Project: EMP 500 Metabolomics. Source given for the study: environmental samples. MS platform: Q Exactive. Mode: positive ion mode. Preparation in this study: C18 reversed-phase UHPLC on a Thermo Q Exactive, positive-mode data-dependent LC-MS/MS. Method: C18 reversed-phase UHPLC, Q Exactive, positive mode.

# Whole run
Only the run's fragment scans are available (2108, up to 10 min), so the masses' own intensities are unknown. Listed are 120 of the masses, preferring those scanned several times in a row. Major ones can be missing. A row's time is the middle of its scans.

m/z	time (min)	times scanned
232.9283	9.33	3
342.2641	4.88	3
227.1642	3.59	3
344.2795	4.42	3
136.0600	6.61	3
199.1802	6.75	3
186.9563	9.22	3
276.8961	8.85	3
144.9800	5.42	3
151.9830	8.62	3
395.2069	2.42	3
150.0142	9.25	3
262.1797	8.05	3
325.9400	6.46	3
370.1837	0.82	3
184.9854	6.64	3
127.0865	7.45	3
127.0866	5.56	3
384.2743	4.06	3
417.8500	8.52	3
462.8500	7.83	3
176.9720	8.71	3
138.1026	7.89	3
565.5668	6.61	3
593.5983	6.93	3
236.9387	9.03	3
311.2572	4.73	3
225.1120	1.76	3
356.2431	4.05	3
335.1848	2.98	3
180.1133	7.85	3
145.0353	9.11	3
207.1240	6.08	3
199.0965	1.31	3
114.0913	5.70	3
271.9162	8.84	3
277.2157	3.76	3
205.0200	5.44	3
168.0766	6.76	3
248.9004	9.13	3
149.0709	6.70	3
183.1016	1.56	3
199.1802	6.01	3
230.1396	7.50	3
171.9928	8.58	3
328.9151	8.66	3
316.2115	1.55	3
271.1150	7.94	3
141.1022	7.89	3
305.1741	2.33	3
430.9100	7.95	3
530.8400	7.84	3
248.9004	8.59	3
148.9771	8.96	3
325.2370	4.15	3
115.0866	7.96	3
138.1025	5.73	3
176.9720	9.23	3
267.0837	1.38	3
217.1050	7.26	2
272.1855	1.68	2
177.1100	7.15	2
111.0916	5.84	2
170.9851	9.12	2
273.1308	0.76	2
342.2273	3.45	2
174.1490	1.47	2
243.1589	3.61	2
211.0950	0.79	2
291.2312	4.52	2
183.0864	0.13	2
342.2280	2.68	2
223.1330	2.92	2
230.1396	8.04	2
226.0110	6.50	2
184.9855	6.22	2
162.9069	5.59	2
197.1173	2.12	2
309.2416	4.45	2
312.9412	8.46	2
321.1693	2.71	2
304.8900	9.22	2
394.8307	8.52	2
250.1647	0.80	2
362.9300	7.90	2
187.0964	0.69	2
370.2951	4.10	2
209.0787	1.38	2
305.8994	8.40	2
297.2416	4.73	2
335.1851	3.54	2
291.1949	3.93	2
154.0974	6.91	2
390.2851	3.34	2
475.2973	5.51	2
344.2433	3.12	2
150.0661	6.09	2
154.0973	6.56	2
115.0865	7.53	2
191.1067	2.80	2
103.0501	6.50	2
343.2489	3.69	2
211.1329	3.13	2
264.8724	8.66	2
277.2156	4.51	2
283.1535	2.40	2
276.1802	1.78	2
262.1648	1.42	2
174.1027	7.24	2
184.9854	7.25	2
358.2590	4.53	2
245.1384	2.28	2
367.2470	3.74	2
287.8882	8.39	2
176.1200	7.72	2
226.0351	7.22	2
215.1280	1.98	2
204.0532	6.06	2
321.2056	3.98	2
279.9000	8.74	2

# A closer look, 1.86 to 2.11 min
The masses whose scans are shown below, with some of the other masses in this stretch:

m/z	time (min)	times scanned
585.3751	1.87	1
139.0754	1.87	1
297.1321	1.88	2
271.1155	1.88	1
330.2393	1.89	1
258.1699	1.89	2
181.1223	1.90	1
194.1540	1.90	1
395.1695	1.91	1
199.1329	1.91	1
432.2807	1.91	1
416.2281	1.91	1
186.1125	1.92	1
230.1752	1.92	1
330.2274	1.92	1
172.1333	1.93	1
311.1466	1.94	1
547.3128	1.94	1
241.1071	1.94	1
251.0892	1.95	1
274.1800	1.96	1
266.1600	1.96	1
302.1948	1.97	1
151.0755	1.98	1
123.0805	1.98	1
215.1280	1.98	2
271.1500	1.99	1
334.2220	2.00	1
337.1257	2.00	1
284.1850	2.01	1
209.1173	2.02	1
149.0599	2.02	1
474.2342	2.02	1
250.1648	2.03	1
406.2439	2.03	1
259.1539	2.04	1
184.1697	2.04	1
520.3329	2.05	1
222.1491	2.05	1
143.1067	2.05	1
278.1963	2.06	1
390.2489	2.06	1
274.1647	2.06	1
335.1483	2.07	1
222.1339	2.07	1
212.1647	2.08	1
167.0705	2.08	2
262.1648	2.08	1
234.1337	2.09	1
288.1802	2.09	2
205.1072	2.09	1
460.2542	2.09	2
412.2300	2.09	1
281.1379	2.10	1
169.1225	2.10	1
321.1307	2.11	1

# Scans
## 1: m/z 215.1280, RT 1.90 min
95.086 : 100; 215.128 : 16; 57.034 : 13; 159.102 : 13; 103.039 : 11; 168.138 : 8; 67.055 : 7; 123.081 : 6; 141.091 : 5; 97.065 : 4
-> Ion C11H19O4+, likely [M+H]+ of C11H18O4; structure open.
Peak assignments: 57.034 C3H5O+ | 67.055 C5H7+ | 95.086 C7H11+ | 103.039 C4H7O3+ | 123.081 C8H11O+ | 141.091 C8H13O2+ | 159.102 C8H15O3+ | 215.128 precursor

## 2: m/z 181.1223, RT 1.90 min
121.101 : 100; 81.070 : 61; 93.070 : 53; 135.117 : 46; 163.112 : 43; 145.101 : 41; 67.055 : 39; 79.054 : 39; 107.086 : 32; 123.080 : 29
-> Ion formula C11H17O2+; adduct and structure open.
Peak assignments: 67.055 C5H7+ | 79.054 C6H7+ | 81.070 C6H9+ | 93.070 C7H9+ | 107.086 C8H11+ | 121.101 C9H13+ | 123.080 C8H11O+ | 135.117 C10H15+ | 145.101 C11H13+ | 163.112 C11H15O+

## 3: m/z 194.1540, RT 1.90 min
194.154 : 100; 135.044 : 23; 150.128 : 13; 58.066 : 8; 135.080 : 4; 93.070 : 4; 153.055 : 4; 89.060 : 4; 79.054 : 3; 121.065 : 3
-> Ion formula probably C12H20NO+.
Peak assignments: 58.066 C3H8N+ | 79.054 C6H7+ | 93.070 C7H9+ | 121.065 C8H9O+ | 135.080 C9H11O+ | 150.128 C10H16N+ | 194.154 precursor
Possible structures for C12H19NO [M+H]+ (probability): C=C1CC(C)(C)C=C(CNCC)C1=O: 10% | C=C1CC(C)(C)C=C(CCCN)C1=O: 8% | N-Cyclopropyl-trans-2-cis-6-nonadienamide, CCC=CCCC=CC(=O)NC1CC1: 7% | none of these: 75%

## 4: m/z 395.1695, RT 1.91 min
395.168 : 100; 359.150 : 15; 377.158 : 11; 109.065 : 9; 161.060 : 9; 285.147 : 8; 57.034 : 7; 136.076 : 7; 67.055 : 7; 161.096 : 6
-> Mass differences fit H2O to 377.158, 2 H2O to 359.150. Fragments with one fitting formula: 109.065 C7H9O+, 67.055 C5H7+, 57.034 C3H5O+.

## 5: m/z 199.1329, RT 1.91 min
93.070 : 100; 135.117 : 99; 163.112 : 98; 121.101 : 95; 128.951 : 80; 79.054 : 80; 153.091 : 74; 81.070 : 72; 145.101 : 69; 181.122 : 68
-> Ion C11H19O3+, likely [M+H]+ of C11H18O3; structure open.
Peak assignments: 79.054 C6H7+ | 81.070 C6H9+ | 93.070 C7H9+ | 121.101 C9H13+ | 135.117 C10H15+ | 145.101 C11H13+ | 153.091 C9H13O2+ | 163.112 C11H15O+ | 181.122 C11H17O2+

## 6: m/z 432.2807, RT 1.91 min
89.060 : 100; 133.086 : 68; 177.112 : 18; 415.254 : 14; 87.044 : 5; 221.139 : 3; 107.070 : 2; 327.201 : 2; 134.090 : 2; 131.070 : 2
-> [M+NH4]+ of C18H38O10, probably Nonaethylene glycol, OCCOCCOCCOCCOCCOCCOCCOCCOCCO.
Peak assignments: 87.044 C4H7O2+ | 89.060 C4H9O2+ from *CCOCCO | 133.086 C6H13O3+ from *CCOCCOCCO | 177.112 C8H17O4+ from *CCOCCOCCOCCO | 415.254 C18H39O10+
Possible structures for C18H38O10 [M+NH4]+ (probability): Nonaethylene glycol, OCCOCCOCCOCCOCCOCCOCCOCCOCCO: 88% | none of these: 12%

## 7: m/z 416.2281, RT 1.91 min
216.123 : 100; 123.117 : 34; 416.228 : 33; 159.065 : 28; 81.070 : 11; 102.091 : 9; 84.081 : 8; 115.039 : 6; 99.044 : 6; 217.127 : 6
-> Ion C20H34NO8+, likely [M+H]+ of C20H33NO8; structure open.
Peak assignments: 81.070 C6H9+ | 84.081 C5H10N+ | 99.044 C5H7O2+ | 102.091 C5H12NO+ | 115.039 C5H7O3+ | 123.117 C9H15+ | 159.065 C7H11O4+ | 216.123 C10H18NO4+ | 416.228 precursor
Possible structures for C20H33NO8 [M+H]+ (probability): COC(=O)CCC(=O)OCCN1C(C)(C)CC(OC(=O)CCC(=O)O)CC1(C)C (in silico): 13% | none of these: 87%

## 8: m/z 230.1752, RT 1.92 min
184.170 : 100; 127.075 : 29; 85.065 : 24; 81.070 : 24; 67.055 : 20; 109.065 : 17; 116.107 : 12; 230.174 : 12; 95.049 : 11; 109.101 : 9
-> Ion C12H24NO3+, likely [M+H]+ of C12H23NO3; structure open. Likely class: Carboxylic acids and derivatives.
Peak assignments: 67.055 C5H7+ | 81.070 C6H9+ | 85.065 C5H9O+ | 95.049 C6H7O+ | 109.065 C7H9O+ | 109.101 C8H13+ | 116.107 C6H14NO+ | 127.075 C7H11O2+ | 184.170 C11H22NO+ | 230.174 precursor

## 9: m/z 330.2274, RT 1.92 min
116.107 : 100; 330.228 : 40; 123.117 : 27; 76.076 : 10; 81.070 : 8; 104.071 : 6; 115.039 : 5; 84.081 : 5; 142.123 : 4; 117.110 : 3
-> Ion C17H32NO5+, likely [M+H]+ of C17H31NO5; structure open.
Peak assignments: 76.076 C3H10NO+ | 81.070 C6H9+ | 84.081 C5H10N+ | 104.071 C4H10NO2+ | 115.039 C5H7O3+ | 116.107 C6H14NO+ | 123.117 C9H15+ | 330.228 precursor
Possible structures for C17H31NO5 [M+H]+ (probability): COCCN1C(C)(C)CC(OC(=O)CCCC(=O)O)CC1(C)C (in silico): 9% | COCCN1C(C)(C)CC(OC(=O)CCC(=O)OC)CC1(C)C (in silico): 6% | none of these: 85%

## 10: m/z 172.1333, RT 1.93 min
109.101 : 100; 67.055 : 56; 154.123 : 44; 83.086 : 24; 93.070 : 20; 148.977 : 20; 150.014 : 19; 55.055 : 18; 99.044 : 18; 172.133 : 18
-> Ion formula C9H18NO2+; adduct and structure open.
Peak assignments: 55.055 C4H7+ | 67.055 C5H7+ | 83.086 C6H11+ | 93.070 C7H9+ | 99.044 C5H7O2+ | 109.101 C8H13+ | 154.123 C9H16NO+ | 172.133 precursor

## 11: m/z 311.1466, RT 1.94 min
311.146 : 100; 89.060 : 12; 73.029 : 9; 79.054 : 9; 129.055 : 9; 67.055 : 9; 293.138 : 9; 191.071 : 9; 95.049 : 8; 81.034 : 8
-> Ion formula probably C14H24NaO6+. This scan alone may not settle the call.
Peak assignments: 67.055 C5H7+ | 73.029 C3H5O2+ | 79.054 C6H7+ | 81.034 C5H5O+ | 89.060 C4H9O2+ | 95.049 C6H7O+ | 129.055 C6H9O3+ | 191.071 C11H11O3+ | 293.138 C14H22NaO5+ | 311.146 precursor

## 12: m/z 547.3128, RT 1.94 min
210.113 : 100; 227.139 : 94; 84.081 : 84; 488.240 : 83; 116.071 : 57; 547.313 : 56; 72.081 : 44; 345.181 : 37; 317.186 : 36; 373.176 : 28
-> Ion formula probably C28H43N4O7+.
Peak assignments: 72.081 C4H10N+ | 84.081 C5H10N+ | 116.071 C5H10NO2+ | 210.113 C11H16NO3+ | 227.139 C11H19N2O3+ | 317.186 C18H25N2O3+ | 345.181 C19H25N2O4+ | 373.176 C20H25N2O5+ | 488.240 C25H34N3O7+ | 547.313 precursor

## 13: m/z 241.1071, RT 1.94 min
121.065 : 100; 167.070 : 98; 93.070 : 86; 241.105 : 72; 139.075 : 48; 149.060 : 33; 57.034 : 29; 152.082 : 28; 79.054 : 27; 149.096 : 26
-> Ion C12H17O5+, likely [M+H]+ of C12H16O5; structure open.
Peak assignments: 57.034 C3H5O+ | 79.054 C6H7+ | 93.070 C7H9+ | 121.065 C8H9O+ | 139.075 C8H11O2+ | 149.060 C9H9O2+ | 149.096 C10H13O+ | 167.070 C9H11O3+ | 241.105 precursor

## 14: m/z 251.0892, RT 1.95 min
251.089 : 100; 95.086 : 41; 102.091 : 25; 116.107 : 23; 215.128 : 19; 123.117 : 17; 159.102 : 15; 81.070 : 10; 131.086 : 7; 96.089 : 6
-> Ion formula C11H16NaO5+; adduct and structure open. This ion alone may not settle the call.
Peak assignments: 81.070 C6H9+ | 95.086 C7H11+ | 123.117 C9H15+ | 131.086 C10H11+ | 159.102 C8H15O3+ | 251.089 precursor

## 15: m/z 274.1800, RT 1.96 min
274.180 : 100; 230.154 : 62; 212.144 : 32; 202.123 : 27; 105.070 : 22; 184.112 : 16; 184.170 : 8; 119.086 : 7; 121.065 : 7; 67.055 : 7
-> Ion C17H24NO2+, likely [M+H]+ of C17H23NO2; structure open.
Peak assignments: 67.055 C5H7+ | 105.070 C8H9+ | 119.086 C9H11+ | 121.065 C8H9O+ | 184.112 C13H14N+ | 202.123 C13H16NO+ | 212.144 C15H18N+ | 230.154 C15H20NO+ | 274.180 precursor

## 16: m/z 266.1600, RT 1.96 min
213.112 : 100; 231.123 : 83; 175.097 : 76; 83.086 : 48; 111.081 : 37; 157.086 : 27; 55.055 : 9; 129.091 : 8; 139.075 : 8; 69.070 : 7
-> Tentatively the lipid MG 8:1;O2 (C11H20O6, [M+NH4]+).
Peak assignments: 55.055 C4H7+ | 69.070 C5H9+ | 83.086 C6H11+ | 111.081 C7H11O+ | 129.091 C7H13O2+ | 139.075 C8H11O2+ | 157.086 C8H13O3+ | 175.097 C8H15O4+ | 213.112 C11H17O4+ | 231.123 C11H19O5+

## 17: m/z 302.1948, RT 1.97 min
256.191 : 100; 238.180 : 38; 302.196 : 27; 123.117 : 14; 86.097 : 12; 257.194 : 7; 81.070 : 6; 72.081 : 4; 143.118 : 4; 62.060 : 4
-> Ion C15H28NO5+, likely [M+H]+ of C15H27NO5; structure open.
Peak assignments: 72.081 C4H10N+ | 81.070 C6H9+ | 86.097 C5H12N+ | 123.117 C9H15+ | 238.180 C14H24NO2+ | 256.191 C14H26NO3+ | 302.196 precursor

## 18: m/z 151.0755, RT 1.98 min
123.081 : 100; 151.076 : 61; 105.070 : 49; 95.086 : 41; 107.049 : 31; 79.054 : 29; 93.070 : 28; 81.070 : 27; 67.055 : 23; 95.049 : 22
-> Ion formula C9H11O2+; adduct and structure open.
Peak assignments: 67.055 C5H7+ | 79.054 C6H7+ | 81.070 C6H9+ | 93.070 C7H9+ | 95.049 C6H7O+ | 95.086 C7H11+ | 105.070 C8H9+ | 107.049 C7H7O+ | 123.081 C8H11O+ | 151.076 precursor

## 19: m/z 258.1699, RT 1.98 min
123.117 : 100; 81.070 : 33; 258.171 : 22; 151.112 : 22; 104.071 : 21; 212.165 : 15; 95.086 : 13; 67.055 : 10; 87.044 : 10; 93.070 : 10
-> Ion C13H24NO4+, likely [M+H]+ of C13H23NO4; structure open.
Peak assignments: 67.055 C5H7+ | 81.070 C6H9+ | 87.044 C4H7O2+ | 93.070 C7H9+ | 95.086 C7H11+ | 104.071 C4H10NO2+ | 123.117 C9H15+ | 151.112 C10H15O+ | 212.165 C12H22NO2+ | 258.171 precursor

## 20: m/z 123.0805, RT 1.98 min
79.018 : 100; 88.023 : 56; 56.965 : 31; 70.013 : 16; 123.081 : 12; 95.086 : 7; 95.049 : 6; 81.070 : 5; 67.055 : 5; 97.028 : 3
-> Ion C8H11O+, likely [M+H]+ of C8H10O; structure open.

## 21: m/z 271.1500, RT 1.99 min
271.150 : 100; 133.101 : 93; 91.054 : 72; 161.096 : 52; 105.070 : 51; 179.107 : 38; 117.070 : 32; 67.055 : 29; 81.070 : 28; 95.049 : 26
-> Tentative formulas, best first: C12H24NaO5+ 0.11. Fragments with one fitting formula: 133.101 C10H13+, 117.070 C9H9+, 105.070 C8H9+, 91.054 C7H7+, 81.070 C6H9+, 67.055 C5H7+. Commonly read as 91.054 (benzyl or tropylium), though other structures fit.

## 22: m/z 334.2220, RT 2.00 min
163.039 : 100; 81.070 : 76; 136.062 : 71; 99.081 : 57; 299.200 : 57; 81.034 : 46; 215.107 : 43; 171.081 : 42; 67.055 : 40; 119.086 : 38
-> Ion C16H32NO6+, likely [M+H]+ of C16H31NO6; structure open. This scan alone may not settle the call.
Peak assignments: 67.055 C5H7+ | 81.034 C5H5O+ | 81.070 C6H9+ | 99.081 C6H11O+ | 119.086 C9H11+ | 163.039 C9H7O3+ | 171.081 C12H11O+
Possible structures for C16H31NO6 [M+H]+ (probability): O=C(O)CNC(=O)CCCCCCCC(O)C(O)CCCCO (in silico): 12% | none of these: 88%

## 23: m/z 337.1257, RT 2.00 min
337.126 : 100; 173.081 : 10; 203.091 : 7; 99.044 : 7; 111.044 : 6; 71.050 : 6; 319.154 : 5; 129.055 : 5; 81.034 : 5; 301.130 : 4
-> Ion formula probably C15H22NaO7+.
Peak assignments: 71.050 C4H7O+ | 81.034 C5H5O+ | 99.044 C5H7O2+ | 111.044 C6H7O2+ | 129.055 C6H9O3+ | 173.081 C8H13O4+ | 203.091 C9H15O5+ | 301.130 C14H21O7+ | 337.126 precursor

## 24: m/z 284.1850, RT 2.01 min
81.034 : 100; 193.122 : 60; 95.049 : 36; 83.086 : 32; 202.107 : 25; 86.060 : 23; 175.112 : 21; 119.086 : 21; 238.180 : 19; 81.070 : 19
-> Ion formula C15H26NO4+; adduct and structure open.
Peak assignments: 81.034 C5H5O+ | 81.070 C6H9+ | 83.086 C6H11+ | 86.060 C4H8NO+ | 95.049 C6H7O+ | 119.086 C9H11+ | 175.112 C12H15O+ | 193.122 C12H17O2+ | 202.107 C9H16NO4+ | 238.180 C14H24NO2+

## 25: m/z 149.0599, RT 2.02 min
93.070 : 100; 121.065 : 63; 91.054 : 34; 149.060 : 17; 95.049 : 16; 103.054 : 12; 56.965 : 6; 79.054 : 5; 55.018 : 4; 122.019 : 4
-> Ion formula C9H9O2+; adduct and structure open.
Peak assignments: 55.018 C3H3O+ | 79.054 C6H7+ | 91.054 C7H7+ | 93.070 C7H9+ | 95.049 C6H7O+ | 103.054 C8H7+ | 121.065 C8H9O+ | 149.060 precursor

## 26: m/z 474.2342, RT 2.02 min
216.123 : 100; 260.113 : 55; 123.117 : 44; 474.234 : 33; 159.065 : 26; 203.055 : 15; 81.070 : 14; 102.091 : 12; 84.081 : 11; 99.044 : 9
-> Ion formula probably C22H36NO10+.
Peak assignments: 81.070 C6H9+ | 84.081 C5H10N+ | 99.044 C5H7O2+ | 102.091 C5H12NO+ | 123.117 C9H15+ | 159.065 C7H11O4+ | 203.055 C8H11O6+ | 216.123 C10H18NO4+ | 260.113 C11H18NO6+ | 474.234 precursor

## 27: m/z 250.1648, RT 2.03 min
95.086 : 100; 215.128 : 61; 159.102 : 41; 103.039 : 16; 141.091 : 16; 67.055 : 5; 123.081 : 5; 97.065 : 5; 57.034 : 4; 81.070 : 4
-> Tentatively the lipid MG 8:1;O (C11H20O5, [M+NH4]+).
Peak assignments: 57.034 C3H5O+ | 67.055 C5H7+ | 81.070 C6H9+ | 95.086 C7H11+ | 97.065 C6H9O+ | 103.039 C4H7O3+ | 123.081 C8H11O+ | 141.091 C8H13O2+ | 159.102 C8H15O3+ | 215.128 C11H19O4+

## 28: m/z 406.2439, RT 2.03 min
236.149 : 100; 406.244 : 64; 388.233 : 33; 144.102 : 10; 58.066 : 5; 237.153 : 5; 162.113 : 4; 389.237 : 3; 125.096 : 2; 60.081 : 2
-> Ion C19H36NO8+, likely [M+H]+ of C19H35NO8; structure open.
Peak assignments: 58.066 C3H8N+ | 144.102 C7H14NO2+ | 162.113 C7H16NO3+ | 236.149 C10H22NO5+ | 388.233 C19H34NO7+ | 406.244 precursor

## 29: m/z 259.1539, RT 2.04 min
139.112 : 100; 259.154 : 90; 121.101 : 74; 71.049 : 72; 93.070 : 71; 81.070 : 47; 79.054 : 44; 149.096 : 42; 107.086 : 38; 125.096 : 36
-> Formula C13H22O5 ([M+H]+), rings plus double bonds: 3. No structure assigned.
Peak assignments: 71.049 C4H7O+ | 79.054 C6H7+ | 81.070 C6H9+ | 93.070 C7H9+ | 107.086 C8H11+ | 121.101 C9H13+ | 125.096 C8H13O+ | 139.112 C9H15O+ | 149.096 C10H13O+ | 259.154 precursor

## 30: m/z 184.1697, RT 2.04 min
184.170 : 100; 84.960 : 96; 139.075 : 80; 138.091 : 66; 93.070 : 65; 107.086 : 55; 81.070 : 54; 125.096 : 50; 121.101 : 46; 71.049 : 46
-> Ion C11H22NO+, likely [M+H]+ of C11H21NO; structure open.
Peak assignments: 71.049 C4H7O+ | 81.070 C6H9+ | 93.070 C7H9+ | 107.086 C8H11+ | 121.101 C9H13+ | 125.096 C8H13O+ | 184.170 precursor

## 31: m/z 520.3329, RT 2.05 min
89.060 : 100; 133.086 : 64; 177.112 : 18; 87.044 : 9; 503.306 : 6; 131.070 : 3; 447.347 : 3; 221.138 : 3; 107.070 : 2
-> C22H46O12, seen as [M+NH4]+. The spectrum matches undecaethylene glycol, OCCOCCOCCOCCOCCOCCOCCOCCOCCOCCOCCO (MSI level 2).
Peak assignments: 87.044 C4H7O2+ | 89.060 C4H9O2+ from *CCOCCO | 131.070 C6H11O3+ | 133.086 C6H13O3+ from *CCOCCOCCO | 177.112 C8H17O4+ from *CCOCCOCCOCCO | 221.138 C10H21O5+ from *CCOCCOCCOCCOCCO | 503.306 C22H47O12+

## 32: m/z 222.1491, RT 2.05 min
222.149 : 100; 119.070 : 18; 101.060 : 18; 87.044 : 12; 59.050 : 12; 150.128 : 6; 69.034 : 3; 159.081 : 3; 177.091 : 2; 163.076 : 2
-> Ion formula C13H20NO2+; adduct and structure open. This scan alone may not settle the call.
Peak assignments: 59.050 C3H7O+ | 69.034 C4H5O+ | 87.044 C4H7O2+ | 101.060 C5H9O2+ | 150.128 C10H16N+ | 159.081 C11H11O+ | 163.076 C10H11O2+ | 177.091 C11H13O2+ | 222.149 precursor

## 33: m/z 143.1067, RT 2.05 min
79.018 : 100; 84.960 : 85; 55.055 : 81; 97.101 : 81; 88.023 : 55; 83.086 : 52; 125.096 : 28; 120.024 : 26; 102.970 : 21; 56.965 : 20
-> Ion C8H15O2+, likely [M+H]+ of C8H14O2; structure open. Much of the strong signal is not assigned to this ion.

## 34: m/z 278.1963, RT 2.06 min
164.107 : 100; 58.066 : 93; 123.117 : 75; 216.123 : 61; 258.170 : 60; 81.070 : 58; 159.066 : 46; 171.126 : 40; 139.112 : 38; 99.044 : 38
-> Tentative formulas, best first: C13H28NO5+ 0.47. Fragments with one fitting formula: 58.066 C3H8N+.

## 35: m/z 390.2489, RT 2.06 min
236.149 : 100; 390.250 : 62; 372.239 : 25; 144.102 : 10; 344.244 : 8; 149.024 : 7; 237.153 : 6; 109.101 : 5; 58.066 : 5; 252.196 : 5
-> Ion formula probably C19H36NO7+.
Peak assignments: 58.066 C3H8N+ | 109.101 C8H13+ | 144.102 C7H14NO2+ | 149.024 C8H5O3+ | 236.149 C10H22NO5+ | 252.196 C15H26NO2+ | 344.244 C18H34NO5+ | 372.239 C19H34NO6+ | 390.250 precursor

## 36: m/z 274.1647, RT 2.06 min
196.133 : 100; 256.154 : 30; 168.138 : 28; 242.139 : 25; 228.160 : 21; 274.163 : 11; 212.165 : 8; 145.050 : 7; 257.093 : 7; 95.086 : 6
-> Ion C13H24NO5+, likely [M+H]+ of C13H23NO5; structure open.
Peak assignments: 95.086 C7H11+ | 145.050 C6H9O4+ | 168.138 C10H18NO+ | 196.133 C11H18NO2+ | 212.165 C12H22NO2+ | 228.160 C12H22NO3+ | 242.139 C12H20NO4+ | 256.154 C13H22NO4+ | 274.163 precursor

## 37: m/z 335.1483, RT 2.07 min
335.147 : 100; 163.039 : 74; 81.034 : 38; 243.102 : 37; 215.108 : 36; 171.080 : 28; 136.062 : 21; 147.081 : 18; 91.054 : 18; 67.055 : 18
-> Fragments with one fitting formula: 91.054 C7H7+, 67.055 C5H7+. Commonly read as 91.054 (benzyl or tropylium), though other structures fit.

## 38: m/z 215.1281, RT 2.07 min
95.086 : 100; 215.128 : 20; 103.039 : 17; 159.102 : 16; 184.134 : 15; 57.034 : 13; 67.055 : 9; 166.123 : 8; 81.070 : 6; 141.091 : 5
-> Appears at about the same time as scan 27, and the two masses fit one molecule, C11H20O5, as [M+NH4]+ there and [M+H-H2O]+ here. So this ion is probably C11H19O4+.
Peak assignments: 57.034 C3H5O+ | 67.055 C5H7+ | 81.070 C6H9+ | 95.086 C7H11+ | 103.039 C4H7O3+ | 141.091 C8H13O2+ | 159.102 C8H15O3+ | 215.128 precursor

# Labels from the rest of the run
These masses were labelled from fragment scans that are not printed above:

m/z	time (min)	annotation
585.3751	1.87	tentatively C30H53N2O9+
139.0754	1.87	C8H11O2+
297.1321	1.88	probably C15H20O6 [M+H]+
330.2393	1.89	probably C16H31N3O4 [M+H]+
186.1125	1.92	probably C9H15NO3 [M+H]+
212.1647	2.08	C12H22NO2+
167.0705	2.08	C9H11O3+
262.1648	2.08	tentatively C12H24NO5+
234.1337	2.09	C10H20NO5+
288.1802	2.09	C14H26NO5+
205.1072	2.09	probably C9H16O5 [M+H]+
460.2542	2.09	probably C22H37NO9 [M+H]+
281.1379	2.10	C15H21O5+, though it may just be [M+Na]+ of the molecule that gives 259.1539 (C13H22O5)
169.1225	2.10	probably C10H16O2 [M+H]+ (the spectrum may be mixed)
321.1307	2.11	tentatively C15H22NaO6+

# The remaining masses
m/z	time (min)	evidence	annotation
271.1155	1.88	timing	probably [M+Na]+ of the molecule that gives 266.1600 (tentatively MG 8:1;O2)
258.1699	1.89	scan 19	probably C13H23NO4 [M+H]+
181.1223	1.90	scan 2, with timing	probably [M+H-H2O]+ of the molecule that gives 199.1329 (C11H18O3)
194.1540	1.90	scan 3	tentatively C12H20NO+
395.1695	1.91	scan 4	unassigned
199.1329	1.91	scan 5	probably C11H18O3 [M+H]+
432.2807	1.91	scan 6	likely Nonaethylene glycol, C18H38O10 [M+NH4]+, usually a lab contaminant
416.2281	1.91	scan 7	probably C20H33NO8 [M+H]+
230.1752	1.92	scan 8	probably C12H23NO3 [M+H]+
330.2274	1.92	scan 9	probably C17H31NO5 [M+H]+
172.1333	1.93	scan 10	C9H18NO2+
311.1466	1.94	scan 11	tentatively C14H24NaO6+
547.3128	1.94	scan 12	tentatively C28H43N4O7+
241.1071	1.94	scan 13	probably C12H16O5 [M+H]+
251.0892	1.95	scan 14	probably C11H16NaO5+
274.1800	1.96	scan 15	probably C17H23NO2 [M+H]+
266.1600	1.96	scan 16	tentatively MG 8:1;O2, C11H20O6 [M+NH4]+
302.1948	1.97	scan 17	probably C15H27NO5 [M+H]+
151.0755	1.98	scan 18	C9H11O2+
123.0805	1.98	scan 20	probably C8H10O [M+H]+
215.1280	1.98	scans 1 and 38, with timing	probably [M+H-H2O]+ of the molecule that gives 250.1648 (tentatively MG 8:1;O)
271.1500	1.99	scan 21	unassigned
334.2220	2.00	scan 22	probably C16H31NO6 [M+H]+
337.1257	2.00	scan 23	tentatively C15H22NaO7+
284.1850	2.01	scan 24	C15H26NO4+
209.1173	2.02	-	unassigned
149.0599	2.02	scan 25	C9H9O2+
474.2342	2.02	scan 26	tentatively C22H36NO10+
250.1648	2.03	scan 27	tentatively MG 8:1;O, C11H20O5 [M+NH4]+
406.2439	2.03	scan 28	probably C19H35NO8 [M+H]+
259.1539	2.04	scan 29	probably C13H22O5 [M+H]+
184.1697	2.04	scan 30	probably C11H21NO [M+H]+
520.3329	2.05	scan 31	putatively undecaethylene glycol, C22H46O12 [M+NH4]+, usually a lab contaminant
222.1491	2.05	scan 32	probably C13H20NO2+
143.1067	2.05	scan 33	probably C8H14O2 [M+H]+ (the spectrum may be mixed)
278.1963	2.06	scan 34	unassigned
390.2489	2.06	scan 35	tentatively C19H36NO7+
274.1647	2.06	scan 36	probably C13H23NO5 [M+H]+
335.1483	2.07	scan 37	unassigned
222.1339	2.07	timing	probably [M+NH4]+ of the molecule that gives 205.1072 (C9H16O5)
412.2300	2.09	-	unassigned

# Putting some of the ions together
- At 1.91 min, 2 masses probably come from one molecule, C11H18O3: 199.1329 [M+H]+ and 181.1223 [M+H-H2O]+.
- At 1.96 min, 2 masses probably come from one molecule, tentatively MG 8:1;O2 (C11H20O6): 266.1600 [M+NH4]+ and 271.1155 [M+Na]+.
- At 2.03 min, 2 masses probably come from one molecule, tentatively MG 8:1;O (C11H20O5): 250.1648 [M+NH4]+ and 215.1280 [M+H-H2O]+.
- At 2.09 min, 2 masses probably come from one molecule, C9H16O5: 205.1072 [M+H]+ and 222.1339 [M+NH4]+.